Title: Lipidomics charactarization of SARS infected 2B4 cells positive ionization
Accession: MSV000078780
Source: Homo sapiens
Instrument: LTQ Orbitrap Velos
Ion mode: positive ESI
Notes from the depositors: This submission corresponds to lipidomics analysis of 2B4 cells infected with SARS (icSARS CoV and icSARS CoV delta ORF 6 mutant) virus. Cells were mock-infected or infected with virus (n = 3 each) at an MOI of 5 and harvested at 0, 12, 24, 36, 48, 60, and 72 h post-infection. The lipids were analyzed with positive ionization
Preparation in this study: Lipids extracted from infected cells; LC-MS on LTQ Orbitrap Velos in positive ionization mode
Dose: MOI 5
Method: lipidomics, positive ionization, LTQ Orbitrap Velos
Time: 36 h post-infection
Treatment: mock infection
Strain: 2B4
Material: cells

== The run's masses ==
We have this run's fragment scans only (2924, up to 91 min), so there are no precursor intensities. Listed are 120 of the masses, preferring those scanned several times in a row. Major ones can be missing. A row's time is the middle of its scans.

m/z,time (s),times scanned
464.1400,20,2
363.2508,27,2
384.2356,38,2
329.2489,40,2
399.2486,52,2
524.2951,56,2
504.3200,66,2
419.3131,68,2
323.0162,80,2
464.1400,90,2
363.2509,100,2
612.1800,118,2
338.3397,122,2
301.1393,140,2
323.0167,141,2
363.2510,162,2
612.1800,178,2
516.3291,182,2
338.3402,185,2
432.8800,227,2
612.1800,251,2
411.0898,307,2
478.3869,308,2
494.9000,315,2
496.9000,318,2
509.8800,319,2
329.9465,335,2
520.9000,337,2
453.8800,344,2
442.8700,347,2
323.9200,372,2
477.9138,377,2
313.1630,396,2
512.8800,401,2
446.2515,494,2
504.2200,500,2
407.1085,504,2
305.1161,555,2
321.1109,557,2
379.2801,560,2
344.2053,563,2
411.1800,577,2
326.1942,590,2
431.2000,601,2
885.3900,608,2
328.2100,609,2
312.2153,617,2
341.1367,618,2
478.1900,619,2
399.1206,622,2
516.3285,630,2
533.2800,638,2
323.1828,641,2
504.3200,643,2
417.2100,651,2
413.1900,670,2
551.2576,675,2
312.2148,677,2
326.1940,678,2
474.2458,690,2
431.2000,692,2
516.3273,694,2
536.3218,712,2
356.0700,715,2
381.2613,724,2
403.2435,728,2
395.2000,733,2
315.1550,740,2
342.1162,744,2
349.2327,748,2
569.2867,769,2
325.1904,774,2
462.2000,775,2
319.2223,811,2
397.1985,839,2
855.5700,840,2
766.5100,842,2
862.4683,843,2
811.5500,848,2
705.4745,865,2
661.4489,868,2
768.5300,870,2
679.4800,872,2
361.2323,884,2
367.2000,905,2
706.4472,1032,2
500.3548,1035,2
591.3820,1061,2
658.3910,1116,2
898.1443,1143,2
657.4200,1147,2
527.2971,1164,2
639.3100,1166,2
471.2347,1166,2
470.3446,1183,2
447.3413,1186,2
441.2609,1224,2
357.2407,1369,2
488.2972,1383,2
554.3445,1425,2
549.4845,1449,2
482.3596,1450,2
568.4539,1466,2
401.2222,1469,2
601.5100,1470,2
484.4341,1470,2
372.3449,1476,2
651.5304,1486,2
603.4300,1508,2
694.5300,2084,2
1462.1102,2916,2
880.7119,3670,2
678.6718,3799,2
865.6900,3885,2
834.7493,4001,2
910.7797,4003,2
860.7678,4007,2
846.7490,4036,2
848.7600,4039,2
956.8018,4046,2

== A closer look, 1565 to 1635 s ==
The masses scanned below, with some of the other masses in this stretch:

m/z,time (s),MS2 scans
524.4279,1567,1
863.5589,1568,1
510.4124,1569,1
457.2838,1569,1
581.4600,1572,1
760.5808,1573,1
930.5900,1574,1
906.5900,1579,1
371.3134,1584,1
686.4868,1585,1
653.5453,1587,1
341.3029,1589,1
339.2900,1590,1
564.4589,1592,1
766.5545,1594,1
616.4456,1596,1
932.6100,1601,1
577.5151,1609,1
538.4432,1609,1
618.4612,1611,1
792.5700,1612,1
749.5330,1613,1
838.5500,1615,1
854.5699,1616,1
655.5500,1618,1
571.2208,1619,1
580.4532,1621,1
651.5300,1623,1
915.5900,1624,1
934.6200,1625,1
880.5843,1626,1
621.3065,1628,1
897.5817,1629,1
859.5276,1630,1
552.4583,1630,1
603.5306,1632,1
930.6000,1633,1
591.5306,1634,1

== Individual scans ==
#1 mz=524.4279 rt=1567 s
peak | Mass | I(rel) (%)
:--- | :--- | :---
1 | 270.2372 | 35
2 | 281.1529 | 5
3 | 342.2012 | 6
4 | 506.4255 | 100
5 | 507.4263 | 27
Best ion formula, uncertain: C31H58NO5+. This scan alone may not settle the call.

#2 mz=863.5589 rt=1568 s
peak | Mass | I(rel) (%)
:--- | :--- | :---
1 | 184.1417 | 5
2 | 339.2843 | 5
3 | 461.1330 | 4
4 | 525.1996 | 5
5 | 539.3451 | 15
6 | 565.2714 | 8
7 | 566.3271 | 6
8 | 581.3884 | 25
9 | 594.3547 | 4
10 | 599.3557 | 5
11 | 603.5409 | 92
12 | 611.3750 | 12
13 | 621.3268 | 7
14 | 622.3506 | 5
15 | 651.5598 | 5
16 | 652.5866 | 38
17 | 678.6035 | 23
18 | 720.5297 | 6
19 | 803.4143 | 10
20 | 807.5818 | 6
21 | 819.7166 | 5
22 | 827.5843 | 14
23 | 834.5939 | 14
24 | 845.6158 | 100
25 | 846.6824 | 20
Best ion formula, uncertain: C45H84O13P+. Confidence 0.65.

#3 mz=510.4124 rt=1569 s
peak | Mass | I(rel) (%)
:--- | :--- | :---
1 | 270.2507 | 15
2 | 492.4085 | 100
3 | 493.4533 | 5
Best ion formula, uncertain: C30H56NO5+.

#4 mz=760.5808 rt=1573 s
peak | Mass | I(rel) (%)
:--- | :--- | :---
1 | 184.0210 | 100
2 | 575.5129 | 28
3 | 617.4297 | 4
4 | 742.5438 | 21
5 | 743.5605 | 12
Best ion formula, uncertain: C42H83NO8P+.

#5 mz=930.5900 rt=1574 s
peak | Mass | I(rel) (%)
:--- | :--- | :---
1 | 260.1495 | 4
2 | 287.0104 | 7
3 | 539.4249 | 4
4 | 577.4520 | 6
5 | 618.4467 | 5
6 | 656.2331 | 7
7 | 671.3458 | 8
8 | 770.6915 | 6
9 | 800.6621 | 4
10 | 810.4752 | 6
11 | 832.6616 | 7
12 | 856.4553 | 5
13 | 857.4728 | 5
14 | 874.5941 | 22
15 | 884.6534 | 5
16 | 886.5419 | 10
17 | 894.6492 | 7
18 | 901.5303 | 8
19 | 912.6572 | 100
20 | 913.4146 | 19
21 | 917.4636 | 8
Best ion formula, uncertain: C49H87NO13P+. The selected precursor is its M+2 isotope peak.

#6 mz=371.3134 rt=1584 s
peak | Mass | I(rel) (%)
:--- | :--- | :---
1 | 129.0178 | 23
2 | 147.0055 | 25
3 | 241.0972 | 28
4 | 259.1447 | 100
Ion formula C22H43O4+; adduct and structure open. This scan alone may not settle the call. Much of the strong signal is not assigned to this ion.

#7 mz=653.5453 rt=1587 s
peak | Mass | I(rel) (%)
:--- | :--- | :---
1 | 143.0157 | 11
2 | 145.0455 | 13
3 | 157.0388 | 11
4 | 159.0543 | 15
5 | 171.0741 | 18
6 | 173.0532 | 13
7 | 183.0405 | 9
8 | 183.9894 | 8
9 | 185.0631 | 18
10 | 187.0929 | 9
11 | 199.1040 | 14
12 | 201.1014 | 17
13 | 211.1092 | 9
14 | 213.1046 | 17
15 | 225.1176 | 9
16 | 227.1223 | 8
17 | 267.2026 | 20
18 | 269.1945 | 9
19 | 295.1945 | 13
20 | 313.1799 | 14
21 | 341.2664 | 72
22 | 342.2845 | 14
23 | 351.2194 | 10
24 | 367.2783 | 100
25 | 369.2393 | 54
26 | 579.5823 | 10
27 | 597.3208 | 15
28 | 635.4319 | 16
Ion formula C43H73O4+; adduct and structure open. This scan alone may not settle the call. Much of the strong signal is not assigned to this ion.

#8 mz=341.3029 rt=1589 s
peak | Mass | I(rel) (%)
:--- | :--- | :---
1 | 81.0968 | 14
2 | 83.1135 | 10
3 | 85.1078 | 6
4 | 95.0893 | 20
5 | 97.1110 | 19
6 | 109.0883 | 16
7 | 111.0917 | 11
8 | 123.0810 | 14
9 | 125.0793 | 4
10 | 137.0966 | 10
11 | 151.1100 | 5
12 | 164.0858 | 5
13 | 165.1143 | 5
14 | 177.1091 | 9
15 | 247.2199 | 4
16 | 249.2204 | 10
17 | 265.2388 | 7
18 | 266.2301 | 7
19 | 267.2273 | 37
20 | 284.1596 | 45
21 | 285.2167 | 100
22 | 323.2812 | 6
Best ion formula, uncertain: C21H41O3+. This scan alone may not settle the call. Much of the strong signal is not assigned to this ion.

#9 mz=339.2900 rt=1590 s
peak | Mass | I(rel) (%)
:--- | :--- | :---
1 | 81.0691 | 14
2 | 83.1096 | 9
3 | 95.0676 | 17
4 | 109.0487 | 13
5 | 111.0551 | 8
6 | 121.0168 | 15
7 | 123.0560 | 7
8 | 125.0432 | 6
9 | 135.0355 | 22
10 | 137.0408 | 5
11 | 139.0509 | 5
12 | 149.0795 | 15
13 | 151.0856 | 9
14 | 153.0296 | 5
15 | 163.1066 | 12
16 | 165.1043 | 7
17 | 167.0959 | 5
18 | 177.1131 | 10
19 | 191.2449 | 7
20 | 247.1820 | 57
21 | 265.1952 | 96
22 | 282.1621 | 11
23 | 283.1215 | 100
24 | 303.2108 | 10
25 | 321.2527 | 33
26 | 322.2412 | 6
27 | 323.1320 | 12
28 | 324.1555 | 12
Best ion formula, uncertain: C21H39O3+. This scan alone may not settle the call. Much of the strong signal is not assigned to this ion.

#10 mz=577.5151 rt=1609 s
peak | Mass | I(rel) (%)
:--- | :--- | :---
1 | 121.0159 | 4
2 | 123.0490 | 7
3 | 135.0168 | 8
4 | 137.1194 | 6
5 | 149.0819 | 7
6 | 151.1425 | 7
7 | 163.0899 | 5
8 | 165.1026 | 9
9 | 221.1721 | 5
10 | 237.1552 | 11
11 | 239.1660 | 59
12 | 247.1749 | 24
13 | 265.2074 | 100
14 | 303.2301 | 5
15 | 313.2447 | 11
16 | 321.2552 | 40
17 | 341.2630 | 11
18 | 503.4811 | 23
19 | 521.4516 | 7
Best ion formula, uncertain: C37H69O4+. This scan alone may not settle the call.

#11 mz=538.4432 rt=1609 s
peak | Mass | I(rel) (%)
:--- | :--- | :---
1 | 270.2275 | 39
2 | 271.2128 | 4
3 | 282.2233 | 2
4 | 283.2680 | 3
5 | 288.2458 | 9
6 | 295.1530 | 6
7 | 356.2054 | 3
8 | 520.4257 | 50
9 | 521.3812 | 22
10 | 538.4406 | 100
Best ion formula, uncertain: C32H60NO5+. This scan alone may not settle the call.

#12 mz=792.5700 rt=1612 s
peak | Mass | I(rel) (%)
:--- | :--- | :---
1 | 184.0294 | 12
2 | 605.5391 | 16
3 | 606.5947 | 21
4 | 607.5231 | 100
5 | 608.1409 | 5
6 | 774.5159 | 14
Best ion formula, uncertain: C42H83NO10P+. Confidence 0.63.

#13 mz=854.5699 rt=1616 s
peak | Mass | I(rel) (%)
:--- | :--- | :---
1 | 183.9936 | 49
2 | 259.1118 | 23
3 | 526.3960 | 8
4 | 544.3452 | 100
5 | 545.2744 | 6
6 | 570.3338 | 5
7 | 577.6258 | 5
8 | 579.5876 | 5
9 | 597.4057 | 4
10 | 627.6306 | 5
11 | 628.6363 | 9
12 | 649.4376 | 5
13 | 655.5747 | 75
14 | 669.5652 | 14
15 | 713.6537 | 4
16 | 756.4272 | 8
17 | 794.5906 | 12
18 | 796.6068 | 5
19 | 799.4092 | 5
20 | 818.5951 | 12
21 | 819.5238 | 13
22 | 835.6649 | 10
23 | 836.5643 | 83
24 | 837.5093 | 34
Losses from the precursor: H2O to 836.5643, HCl to 818.5951.

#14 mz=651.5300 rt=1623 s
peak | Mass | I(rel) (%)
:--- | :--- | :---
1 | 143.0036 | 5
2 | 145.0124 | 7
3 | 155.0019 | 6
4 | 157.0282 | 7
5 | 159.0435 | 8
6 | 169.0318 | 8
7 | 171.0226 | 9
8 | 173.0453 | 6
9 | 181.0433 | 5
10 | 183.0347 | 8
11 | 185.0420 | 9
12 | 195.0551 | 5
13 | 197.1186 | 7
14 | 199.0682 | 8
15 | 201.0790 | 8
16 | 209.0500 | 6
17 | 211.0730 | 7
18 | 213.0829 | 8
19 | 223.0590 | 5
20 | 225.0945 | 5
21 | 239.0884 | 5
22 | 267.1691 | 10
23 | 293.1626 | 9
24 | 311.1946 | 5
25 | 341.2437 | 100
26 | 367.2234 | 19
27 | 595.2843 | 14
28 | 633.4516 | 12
Best ion formula, uncertain: C43H71O4+. This scan alone may not settle the call. Confidence 0.79.

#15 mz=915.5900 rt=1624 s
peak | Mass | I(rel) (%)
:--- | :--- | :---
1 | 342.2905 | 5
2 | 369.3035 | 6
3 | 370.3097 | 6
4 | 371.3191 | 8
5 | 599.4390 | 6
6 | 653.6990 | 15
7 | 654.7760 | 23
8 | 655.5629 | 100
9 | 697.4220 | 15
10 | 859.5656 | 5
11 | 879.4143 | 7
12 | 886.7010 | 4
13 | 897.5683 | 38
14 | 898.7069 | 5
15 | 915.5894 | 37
Likely the lipid PI 40:4 (C49H87O13P, [M+H]+). Confidence 0.75.

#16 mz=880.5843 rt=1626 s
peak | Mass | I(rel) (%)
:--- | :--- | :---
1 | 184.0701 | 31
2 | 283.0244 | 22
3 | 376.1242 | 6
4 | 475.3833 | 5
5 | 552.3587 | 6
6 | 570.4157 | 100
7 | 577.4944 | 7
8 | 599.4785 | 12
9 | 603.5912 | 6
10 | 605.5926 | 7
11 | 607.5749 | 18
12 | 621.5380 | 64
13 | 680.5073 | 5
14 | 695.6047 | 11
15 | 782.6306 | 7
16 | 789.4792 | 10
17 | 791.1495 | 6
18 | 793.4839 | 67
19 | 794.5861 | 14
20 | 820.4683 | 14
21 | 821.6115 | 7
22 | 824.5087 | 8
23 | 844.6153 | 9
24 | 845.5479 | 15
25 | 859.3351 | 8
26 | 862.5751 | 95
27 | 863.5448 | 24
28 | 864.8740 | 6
Losses from the precursor: H2O to 862.5751, H2O + NH3 to 845.5479, C3H2O3 to 794.5861.

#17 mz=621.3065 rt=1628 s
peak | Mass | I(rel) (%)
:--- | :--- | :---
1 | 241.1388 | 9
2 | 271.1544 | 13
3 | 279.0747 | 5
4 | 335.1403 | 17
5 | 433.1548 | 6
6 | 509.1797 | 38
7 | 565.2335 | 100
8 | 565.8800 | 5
Ion formula C33H51O7P2+; adduct and structure open. This scan alone may not settle the call. Much of the strong signal is not assigned to this ion.

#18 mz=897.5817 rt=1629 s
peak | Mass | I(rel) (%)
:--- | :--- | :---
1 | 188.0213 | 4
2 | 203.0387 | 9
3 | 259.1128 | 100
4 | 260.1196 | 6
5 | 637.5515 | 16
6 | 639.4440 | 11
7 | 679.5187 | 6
Best ion formula, uncertain: C49H86O12P+. Another ion of the same compound would help confirm this.

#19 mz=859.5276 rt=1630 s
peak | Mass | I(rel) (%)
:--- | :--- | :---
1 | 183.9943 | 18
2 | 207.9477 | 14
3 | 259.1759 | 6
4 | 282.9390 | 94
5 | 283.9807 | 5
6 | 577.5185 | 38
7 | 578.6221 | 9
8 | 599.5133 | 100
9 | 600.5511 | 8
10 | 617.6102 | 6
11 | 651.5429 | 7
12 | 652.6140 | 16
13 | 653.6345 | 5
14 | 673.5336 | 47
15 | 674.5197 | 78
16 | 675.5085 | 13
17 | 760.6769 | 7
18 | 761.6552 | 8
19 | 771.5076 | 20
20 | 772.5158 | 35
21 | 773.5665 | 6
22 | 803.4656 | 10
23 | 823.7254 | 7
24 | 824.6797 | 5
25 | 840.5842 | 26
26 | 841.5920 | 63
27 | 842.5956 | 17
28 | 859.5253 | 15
A weak lead: PI 36:4, C45H79O13P, [M+H]+. This scan alone may not settle the call. Confidence 0.69.

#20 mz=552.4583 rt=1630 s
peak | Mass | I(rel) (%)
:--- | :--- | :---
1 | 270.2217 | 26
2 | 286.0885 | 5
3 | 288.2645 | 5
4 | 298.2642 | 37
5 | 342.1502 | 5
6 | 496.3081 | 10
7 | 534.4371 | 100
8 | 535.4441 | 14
Best ion formula, uncertain: C33H62NO5+. This scan alone may not settle the call.

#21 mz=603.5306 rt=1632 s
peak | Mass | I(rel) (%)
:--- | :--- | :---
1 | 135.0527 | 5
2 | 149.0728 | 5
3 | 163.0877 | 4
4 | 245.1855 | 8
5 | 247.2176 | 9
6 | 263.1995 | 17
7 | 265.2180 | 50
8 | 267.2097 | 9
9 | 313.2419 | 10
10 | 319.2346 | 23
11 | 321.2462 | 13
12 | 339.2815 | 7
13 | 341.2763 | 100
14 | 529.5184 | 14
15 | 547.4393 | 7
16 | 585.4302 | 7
Best ion formula, uncertain: C39H71O4+.

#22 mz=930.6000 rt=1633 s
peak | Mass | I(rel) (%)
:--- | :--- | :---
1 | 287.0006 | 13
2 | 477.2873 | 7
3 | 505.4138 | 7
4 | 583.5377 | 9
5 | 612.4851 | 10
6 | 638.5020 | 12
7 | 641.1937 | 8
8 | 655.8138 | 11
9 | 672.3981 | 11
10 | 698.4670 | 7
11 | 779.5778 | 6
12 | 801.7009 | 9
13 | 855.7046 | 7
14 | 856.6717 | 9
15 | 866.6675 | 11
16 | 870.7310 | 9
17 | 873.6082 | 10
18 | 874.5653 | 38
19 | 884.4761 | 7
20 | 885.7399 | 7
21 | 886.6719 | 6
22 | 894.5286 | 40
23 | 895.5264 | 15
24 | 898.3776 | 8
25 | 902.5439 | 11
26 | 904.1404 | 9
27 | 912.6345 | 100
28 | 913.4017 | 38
Best ion formula, uncertain: C49H89NO13P+. This scan alone may not settle the call. Much of the strong signal is not assigned to this ion.

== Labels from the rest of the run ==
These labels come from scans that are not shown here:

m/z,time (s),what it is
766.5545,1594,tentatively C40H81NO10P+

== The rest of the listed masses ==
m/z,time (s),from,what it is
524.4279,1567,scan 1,tentatively C31H58NO5+
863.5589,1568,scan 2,tentatively C45H84O13P+
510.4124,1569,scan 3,tentatively C30H56NO5+
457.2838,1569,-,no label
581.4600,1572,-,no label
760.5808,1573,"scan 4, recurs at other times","tentatively C42H83NO8P+ (perhaps background, or a peak's tail)"
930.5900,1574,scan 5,perhaps an isotope peak of C49H87NO13P+
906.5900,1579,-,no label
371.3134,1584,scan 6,probably C22H43O4+ (the spectrum may be mixed)
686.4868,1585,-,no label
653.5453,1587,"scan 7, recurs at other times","probably C43H73O4+ (the spectrum may be mixed) (perhaps background, or a peak's tail)"
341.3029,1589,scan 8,tentatively C21H41O3+ (the spectrum may be mixed)
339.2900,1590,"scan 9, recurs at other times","tentatively C21H39O3+ (the spectrum may be mixed) (perhaps background, or a peak's tail)"
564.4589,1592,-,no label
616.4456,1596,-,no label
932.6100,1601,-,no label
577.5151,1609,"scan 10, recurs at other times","tentatively C37H69O4+ (perhaps background, or a peak's tail)"
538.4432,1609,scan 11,tentatively C32H60NO5+
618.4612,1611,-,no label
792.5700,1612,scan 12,tentatively C42H83NO10P+
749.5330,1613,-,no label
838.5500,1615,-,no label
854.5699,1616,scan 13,no label
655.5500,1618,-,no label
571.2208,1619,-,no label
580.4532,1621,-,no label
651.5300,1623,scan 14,tentatively C43H71O4+
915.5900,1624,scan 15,"likely PI 40:4, C49H87O13P [M+H]+"
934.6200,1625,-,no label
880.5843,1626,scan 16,no label
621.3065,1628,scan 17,probably C33H51O7P2+ (the spectrum may be mixed)
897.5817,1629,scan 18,tentatively C49H86O12P+
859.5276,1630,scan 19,"tentatively PI 36:4, C45H79O13P [M+H]+"
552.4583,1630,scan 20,tentatively C33H62NO5+
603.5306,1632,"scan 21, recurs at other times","tentatively C39H71O4+ (perhaps background, or a peak's tail)"
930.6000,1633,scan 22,tentatively C49H89NO13P+ (the spectrum may be mixed)
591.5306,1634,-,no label